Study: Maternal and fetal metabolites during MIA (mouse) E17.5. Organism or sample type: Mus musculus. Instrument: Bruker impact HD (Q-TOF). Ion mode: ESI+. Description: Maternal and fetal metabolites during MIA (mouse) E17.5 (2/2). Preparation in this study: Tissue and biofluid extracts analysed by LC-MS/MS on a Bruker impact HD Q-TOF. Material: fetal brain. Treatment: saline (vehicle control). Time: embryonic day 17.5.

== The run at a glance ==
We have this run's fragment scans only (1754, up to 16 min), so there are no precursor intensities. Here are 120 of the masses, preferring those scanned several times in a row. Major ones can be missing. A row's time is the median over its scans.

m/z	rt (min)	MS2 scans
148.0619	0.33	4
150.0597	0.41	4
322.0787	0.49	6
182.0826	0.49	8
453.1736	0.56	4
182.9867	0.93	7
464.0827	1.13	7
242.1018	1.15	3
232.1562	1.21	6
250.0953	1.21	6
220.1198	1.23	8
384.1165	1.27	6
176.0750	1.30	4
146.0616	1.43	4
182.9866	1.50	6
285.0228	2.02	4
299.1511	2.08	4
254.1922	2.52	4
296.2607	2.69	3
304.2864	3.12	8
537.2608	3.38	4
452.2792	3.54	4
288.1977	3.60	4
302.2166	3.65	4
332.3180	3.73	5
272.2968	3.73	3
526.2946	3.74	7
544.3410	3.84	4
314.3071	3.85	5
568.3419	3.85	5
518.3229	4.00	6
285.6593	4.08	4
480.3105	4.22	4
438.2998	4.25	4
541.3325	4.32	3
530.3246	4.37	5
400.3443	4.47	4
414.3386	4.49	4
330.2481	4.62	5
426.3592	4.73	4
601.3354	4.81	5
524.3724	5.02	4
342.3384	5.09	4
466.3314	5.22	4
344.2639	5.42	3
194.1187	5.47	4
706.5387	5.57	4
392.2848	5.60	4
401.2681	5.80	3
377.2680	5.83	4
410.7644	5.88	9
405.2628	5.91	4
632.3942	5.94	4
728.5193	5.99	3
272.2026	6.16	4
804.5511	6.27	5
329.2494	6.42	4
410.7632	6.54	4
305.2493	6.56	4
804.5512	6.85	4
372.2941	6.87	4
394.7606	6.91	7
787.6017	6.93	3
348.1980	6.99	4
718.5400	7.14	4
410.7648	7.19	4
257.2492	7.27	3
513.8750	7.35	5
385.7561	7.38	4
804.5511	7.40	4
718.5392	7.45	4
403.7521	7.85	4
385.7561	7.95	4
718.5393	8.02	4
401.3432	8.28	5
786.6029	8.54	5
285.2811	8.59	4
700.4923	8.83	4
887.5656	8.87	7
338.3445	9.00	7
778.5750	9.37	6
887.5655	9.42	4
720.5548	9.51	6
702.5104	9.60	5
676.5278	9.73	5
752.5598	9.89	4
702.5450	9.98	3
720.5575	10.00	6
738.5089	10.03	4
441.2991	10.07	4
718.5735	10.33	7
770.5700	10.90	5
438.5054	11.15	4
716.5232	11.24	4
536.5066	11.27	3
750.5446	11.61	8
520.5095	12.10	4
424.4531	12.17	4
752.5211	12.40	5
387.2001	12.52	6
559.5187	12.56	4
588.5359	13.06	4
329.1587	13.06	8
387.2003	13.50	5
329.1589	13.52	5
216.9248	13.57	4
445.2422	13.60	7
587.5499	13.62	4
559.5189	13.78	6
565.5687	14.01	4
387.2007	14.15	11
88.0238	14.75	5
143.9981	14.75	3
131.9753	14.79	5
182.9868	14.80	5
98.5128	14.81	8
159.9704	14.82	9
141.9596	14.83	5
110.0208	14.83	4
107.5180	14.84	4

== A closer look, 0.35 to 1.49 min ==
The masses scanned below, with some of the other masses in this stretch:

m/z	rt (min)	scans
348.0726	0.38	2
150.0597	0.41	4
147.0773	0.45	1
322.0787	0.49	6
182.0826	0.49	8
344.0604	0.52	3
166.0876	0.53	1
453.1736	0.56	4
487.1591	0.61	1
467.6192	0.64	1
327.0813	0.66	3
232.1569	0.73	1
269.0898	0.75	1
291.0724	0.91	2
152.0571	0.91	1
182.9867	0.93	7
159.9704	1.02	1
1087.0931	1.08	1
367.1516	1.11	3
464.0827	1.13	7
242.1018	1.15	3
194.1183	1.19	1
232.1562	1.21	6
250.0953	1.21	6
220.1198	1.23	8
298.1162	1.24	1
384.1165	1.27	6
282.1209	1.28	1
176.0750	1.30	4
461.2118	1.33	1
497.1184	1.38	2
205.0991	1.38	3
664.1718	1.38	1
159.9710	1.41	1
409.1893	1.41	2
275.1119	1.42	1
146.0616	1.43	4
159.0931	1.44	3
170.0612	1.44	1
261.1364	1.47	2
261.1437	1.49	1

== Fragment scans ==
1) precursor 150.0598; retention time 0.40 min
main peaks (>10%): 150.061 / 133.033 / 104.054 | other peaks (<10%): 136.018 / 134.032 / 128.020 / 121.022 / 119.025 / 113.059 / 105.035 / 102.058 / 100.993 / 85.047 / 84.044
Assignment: Losses from the precursor: CH2O2 to 104.054, CH4S to 102.058. Likely Methionine, CSCCC(N)C(=O)O (C5H11NO2S, [M+H]+). (p = 0.79). Likely class: Carboxylic acids and derivatives. This scan alone may not settle the call.
Structure candidates for C5H11NO2S [M+H]+, most likely first:
Methionine, CSCCC(N)C(=O)O 0.79
none of these 0.21

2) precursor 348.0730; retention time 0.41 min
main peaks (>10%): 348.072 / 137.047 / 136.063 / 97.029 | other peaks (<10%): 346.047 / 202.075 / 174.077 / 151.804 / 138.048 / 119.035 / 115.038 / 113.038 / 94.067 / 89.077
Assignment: Likely adenosine 5'-monophosphate, Nc1ncnc2c1ncn2C1OC(COP(=O)(O)O)C(O)C1O (C10H14N5O7P, [M+H]+). (p = 0.72). Likely class: Purine nucleotides.
Structure candidates for C10H14N5O7P [M+H]+, most likely first:
adenosine 5'-monophosphate, Nc1ncnc2c1ncn2C1OC(COP(=O)(O)O)C(O)C1O 0.72
2'-Adenylic acid, Nc1ncnc2c1ncn2C1OC(CO)C(O)C1OP(=O)(O)O 0.04
3'-AMP, Nc1ncnc2c1ncn2C1OC(CO)C(OP(=O)(O)O)C1O 0.03
none of these 0.21

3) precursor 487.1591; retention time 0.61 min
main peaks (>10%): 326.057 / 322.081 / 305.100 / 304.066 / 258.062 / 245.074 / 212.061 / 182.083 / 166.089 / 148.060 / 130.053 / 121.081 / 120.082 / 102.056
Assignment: Low-mass fragments fit 120.082 C8H10N+, 102.056 C4H8NO2+. Possible markers: 120.082 (phenylalanine immonium).

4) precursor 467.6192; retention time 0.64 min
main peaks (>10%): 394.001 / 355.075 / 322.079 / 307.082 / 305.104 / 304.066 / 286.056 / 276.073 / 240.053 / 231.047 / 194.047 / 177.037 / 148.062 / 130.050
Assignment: No confident match or formula.

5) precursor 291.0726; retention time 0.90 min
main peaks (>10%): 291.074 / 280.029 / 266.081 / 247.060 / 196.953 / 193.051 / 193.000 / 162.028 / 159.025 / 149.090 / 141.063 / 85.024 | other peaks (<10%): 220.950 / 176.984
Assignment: Likely Inosine, O=c1nc[nH]c2c1ncn2C1OC(CO)C(O)C1O (C10H12N4O5, [M+Na]+). (p = 0.80) Likely class: Purine nucleosides. This ion alone may not settle the call.

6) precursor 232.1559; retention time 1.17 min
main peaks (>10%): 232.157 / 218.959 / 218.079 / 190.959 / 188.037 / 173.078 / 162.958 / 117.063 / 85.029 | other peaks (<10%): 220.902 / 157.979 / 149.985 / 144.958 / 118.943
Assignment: Ion formula C11H22NO4+; adduct and structure open. This scan alone may not settle the call.

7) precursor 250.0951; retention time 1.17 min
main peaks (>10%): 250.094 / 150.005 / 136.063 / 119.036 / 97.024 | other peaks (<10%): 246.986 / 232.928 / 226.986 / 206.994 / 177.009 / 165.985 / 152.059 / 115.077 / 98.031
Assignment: C10H12N5O3+; most likely C10H11N5O3 as [M+H]+. No structure assigned. This scan alone may not settle the call. (p = 0.79).
Structure candidates for C10H11N5O3 [M+H]+, most likely first:
Nc1ncnc2c1ncn2C1OC(CO)C=C1O 0.09
Nc1ncnc2c1ncn2C1C=C(O)C(CO)O1 (in silico) 0.05
Nc1ncnc2c1ncn2C1OC(CO)C2OC21 0.03
none of these 0.83

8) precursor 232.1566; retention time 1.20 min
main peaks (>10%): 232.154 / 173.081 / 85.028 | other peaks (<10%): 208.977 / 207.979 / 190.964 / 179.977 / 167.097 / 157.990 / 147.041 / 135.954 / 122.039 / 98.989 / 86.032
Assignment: Ion formula C11H22NO4+; adduct and structure open. This scan alone may not settle the call.

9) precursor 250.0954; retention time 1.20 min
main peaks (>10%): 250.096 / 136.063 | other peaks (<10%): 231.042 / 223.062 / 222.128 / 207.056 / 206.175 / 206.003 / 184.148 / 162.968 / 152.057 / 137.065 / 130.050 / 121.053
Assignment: C10H12N5O3+; most likely C10H11N5O3 as [M+H]+. No structure assigned. This scan alone may not settle the call. (p = 0.79).
Structure candidates for C10H11N5O3 [M+H]+, most likely first:
Nc1ncnc2c1ncn2C1OC(CO)C=C1O 0.09
Nc1ncnc2c1ncn2C1C=C(O)C(CO)O1 (in silico) 0.05
Nc1ncnc2c1ncn2C1OC(CO)C2OC21 0.03
none of these 0.83

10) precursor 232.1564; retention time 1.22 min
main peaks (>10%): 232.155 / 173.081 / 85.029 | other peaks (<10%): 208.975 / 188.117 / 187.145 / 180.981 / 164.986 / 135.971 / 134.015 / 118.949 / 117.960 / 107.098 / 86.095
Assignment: Ion formula C11H22NO4+; adduct and structure open. This scan alone may not settle the call.

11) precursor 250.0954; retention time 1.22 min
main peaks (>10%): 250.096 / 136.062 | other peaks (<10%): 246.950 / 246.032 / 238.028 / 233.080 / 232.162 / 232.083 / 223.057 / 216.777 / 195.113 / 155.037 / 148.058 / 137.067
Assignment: C10H12N5O3+; most likely C10H11N5O3 as [M+H]+. No structure assigned. This scan alone may not settle the call. (p = 0.79).
Structure candidates for C10H11N5O3 [M+H]+, most likely first:
Nc1ncnc2c1ncn2C1OC(CO)C=C1O 0.09
Nc1ncnc2c1ncn2C1C=C(O)C(CO)O1 (in silico) 0.05
Nc1ncnc2c1ncn2C1OC(CO)C2OC21 0.03
none of these 0.83

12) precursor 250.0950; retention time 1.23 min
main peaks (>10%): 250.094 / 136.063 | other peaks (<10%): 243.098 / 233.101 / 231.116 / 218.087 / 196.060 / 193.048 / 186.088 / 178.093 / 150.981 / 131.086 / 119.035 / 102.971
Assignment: Assigned product ions: 136.063 C5H6N5+, 119.035 C5H3N4+. C10H12N5O3+; most likely C10H11N5O3 as [M+H]+. No structure assigned. (p = 0.82).
Structure candidates for C10H11N5O3 [M+H]+, most likely first:
Nc1ncnc2c1ncn2C1OC(CO)C=C1O 0.10
Nc1ncnc2c1ncn2C1C=C(O)C(CO)O1 (in silico) 0.06
Nc1ncnc2c1ncn2C1OC(CO)C2OC21 0.03
none of these 0.81

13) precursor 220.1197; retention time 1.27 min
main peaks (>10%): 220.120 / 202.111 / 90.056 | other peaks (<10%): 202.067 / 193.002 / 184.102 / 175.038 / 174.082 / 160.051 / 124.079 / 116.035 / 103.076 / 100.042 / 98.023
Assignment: Losses from the precursor: H2O to 202.111. Ion formula C9H18NO5+; adduct and structure open. This scan alone may not settle the call.

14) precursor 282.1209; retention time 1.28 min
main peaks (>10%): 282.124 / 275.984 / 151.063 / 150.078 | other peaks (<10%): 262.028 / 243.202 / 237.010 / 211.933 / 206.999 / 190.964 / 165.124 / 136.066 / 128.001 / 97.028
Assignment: Losses from the precursor: C5H8O4 to 150.078. Tentative composition C11H16N5O4+. This scan alone may not settle the call. (p = 0.84)

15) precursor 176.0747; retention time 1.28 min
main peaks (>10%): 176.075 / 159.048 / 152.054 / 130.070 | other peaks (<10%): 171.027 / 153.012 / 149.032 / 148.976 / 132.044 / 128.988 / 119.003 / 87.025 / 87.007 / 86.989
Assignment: Losses from the precursor: NH3 to 159.048, CH2O2 to 130.070. Ion formula C7H14NO2S+; adduct and structure open. This scan alone may not settle the call.

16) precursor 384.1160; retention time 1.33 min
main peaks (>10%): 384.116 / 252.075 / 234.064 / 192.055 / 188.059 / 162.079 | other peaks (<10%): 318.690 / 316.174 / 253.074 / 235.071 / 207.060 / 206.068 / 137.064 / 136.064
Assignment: Fragment formulas: 234.064 C9H8N5O3+, 162.079 C7H8N5+. Level 2: S-N6-succinyladenosine | C14H17N5O8 | [M+H]+ | O=C(O)CC(Nc1ncnc2c1ncn2C1OC(CO)C(O)C1O)C(=O)O

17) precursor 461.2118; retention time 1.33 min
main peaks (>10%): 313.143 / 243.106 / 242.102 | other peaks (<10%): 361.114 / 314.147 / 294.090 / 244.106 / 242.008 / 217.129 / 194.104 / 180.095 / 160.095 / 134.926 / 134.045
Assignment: Tentative composition C18H34N2NaO10+. (p = 0.62)

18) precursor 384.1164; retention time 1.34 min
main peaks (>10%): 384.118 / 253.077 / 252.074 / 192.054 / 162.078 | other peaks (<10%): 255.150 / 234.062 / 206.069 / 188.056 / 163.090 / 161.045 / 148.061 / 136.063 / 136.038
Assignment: Peaks explained: 188.056 C7H10NO5+, 148.061 C5H10NO4+, 136.063 C5H6N5+. Level 2: S-N6-succinyladenosine | C14H17N5O8 | [M+H]+ | n1cnc(NC(CC(=O)O)C(=O)O)c2ncn(C3OC(CO)C(O)C3O)c12

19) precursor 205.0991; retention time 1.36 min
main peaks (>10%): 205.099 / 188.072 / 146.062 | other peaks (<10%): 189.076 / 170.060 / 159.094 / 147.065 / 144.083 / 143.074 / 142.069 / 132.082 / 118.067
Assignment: Assigned product ions: 188.072 C11H10NO2+, 146.062 C9H8NO+, 144.083 C10H10N+, 118.067 C8H8N+. C11H12N2O2, seen as [M+H]+. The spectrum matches Tryptophan, NC(Cc1c[nH]c2ccccc12)C(=O)O (MSI level 2). Ambiguous: O=C(O)CNCc1c[nH]c2ccccc12 fits too. Class: Organoheterocyclic compounds / Indoles and derivatives.

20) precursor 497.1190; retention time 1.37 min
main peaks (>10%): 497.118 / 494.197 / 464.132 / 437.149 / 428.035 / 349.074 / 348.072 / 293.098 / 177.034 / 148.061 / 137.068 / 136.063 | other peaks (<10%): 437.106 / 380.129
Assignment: Tentative composition C18H22N6O9P+. (p = 0.67).
Structure candidates for C18H21N6O9P [M+H]+, most likely first:
2-Amino-3-hydroxy-4-methylbenzoyl-AMP, Cc1ccc(C(=O)OP(=O)(O)OCC2OC(n3cnc4c(N)ncnc43)C(O)C2O)c(N)c1O 0.39
Cc1ncc(COP(=O)(O)OC2C(CO)OC(n3cnc4c(N)ncnc43)C2O)c(C=O)c1O 0.04
none of these 0.57

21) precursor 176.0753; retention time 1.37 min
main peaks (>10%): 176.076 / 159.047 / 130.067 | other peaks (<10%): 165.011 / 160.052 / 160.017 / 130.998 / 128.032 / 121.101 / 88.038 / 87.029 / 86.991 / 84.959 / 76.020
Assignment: Tentative composition C7H14NO2S+. This scan alone may not settle the call.

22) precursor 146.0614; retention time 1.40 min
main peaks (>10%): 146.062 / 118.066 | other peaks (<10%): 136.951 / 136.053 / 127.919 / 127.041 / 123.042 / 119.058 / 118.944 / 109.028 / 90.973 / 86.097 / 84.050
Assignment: Losses from the precursor: CO to 118.066. Tentative composition C9H8NO+. This scan alone may not settle the call. (p = 0.88)

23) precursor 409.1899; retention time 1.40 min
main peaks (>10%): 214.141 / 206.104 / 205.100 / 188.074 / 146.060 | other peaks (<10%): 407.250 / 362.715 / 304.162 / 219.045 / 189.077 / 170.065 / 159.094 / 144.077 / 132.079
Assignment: Appears at about the same time as scan 19, and the two masses fit one molecule, C11H12N2O2, as [M+H]+ there and [2M+H]+ here. That would make the ion C22H25N4O4+.

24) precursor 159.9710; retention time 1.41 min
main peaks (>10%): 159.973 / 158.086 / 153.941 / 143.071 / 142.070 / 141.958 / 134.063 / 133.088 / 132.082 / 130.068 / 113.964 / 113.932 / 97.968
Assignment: Tentative composition C4H2NO4S+. This scan alone may not settle the call.

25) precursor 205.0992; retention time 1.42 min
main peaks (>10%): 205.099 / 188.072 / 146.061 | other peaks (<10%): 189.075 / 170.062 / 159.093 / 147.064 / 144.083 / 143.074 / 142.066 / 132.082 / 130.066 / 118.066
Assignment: Losses from the precursor: NH3 to 188.072. Assigned ions: 188.072 C11H10NO2+, 159.093 C10H11N2+, 146.061 C9H8NO+, 144.083 C10H10N+, 118.066 C8H8N+. Likely Tryptophan, NC(Cc1c[nH]c2ccccc12)C(=O)O (C11H12N2O2, [M+H]+). (p = 0.84). Likely class: Indoles and derivatives.
Structure candidates for C11H12N2O2 [M+H]+, most likely first:
Tryptophan, NC(Cc1c[nH]c2ccccc12)C(=O)O 0.84
none of these 0.16

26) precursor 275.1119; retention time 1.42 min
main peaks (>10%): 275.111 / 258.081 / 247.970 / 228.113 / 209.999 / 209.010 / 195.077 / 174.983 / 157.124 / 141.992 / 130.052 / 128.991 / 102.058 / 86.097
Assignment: Low-mass fragments fit 86.097 C5H12N+. Possible markers: 86.097 (leucine or isoleucine immonium).

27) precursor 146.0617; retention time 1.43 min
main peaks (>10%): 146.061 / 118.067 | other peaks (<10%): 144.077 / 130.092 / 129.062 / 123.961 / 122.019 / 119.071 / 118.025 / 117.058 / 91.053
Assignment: Losses from the precursor: CO to 118.067. Tentative composition C9H8NO+. This scan alone may not settle the call. (p = 0.78)

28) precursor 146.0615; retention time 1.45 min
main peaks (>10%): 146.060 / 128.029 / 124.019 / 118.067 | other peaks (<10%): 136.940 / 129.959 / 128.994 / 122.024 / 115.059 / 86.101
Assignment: Losses from the precursor: CO to 118.067. Tentative composition C9H8NO+. This scan alone may not settle the call. (p = 0.83)

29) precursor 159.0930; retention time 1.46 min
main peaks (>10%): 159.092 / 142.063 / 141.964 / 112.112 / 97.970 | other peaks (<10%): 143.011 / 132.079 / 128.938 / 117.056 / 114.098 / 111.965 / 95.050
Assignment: Tentative composition C10H11N2+. This scan alone may not settle the call.

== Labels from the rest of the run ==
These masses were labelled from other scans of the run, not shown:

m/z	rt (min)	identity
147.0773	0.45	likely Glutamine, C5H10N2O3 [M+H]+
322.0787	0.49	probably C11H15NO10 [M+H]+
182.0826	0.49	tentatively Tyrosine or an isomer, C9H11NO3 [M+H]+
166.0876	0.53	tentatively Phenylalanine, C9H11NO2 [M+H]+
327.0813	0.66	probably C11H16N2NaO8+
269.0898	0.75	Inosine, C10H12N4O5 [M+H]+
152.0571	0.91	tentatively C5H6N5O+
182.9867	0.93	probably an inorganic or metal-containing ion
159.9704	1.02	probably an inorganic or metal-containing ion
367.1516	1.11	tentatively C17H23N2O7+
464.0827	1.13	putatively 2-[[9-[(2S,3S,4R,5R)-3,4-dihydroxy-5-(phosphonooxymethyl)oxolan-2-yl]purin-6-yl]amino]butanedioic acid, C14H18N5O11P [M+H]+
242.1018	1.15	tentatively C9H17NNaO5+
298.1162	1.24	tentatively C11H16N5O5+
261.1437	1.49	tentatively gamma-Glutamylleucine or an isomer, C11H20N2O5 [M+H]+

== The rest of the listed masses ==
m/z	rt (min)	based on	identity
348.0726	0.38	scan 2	likely adenosine 5'-monophosphate, C10H14N5O7P [M+H]+
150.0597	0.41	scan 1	likely Methionine, C5H11NO2S [M+H]+
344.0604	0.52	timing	probably [M+Na]+ of the molecule that gives 322.0787 (C11H15NO10)
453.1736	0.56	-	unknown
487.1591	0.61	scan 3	unknown
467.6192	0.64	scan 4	unknown
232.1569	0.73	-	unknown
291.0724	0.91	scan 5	likely Inosine, C10H12N4O5 [M+Na]+
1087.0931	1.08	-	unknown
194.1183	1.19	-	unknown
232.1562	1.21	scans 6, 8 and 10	probably C11H22NO4+
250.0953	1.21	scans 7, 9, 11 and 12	probably C10H11N5O3 [M+H]+
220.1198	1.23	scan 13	probably C9H18NO5+
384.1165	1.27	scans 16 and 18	putatively S-N6-succinyladenosine, C14H17N5O8 [M+H]+
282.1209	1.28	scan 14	tentatively C11H16N5O4+
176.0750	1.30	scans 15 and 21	probably C7H14NO2S+
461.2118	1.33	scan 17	tentatively C18H34N2NaO10+
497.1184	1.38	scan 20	tentatively C18H22N6O9P+
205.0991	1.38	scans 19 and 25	putatively Tryptophan or an isomer, C11H12N2O2 [M+H]+
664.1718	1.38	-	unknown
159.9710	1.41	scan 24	tentatively C4H2NO4S+
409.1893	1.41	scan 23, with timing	probably [2M+H]+ of the molecule that gives 205.0991 (putatively Tryptophan or an isomer)
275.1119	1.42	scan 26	unknown
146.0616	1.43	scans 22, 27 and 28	tentatively C9H8NO+
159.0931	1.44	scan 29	tentatively C10H11N2+
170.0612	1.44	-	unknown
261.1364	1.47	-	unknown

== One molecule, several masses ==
- At 0.49 min, 2 masses probably come from one molecule, C11H15NO10: 322.0787 [M+H]+ and 344.0604 [M+Na]+.
- At 1.38 min, 2 masses probably come from one molecule, putatively Tryptophan or an isomer (C11H12N2O2): 205.0991 [M+H]+ and 409.1893 [2M+H]+.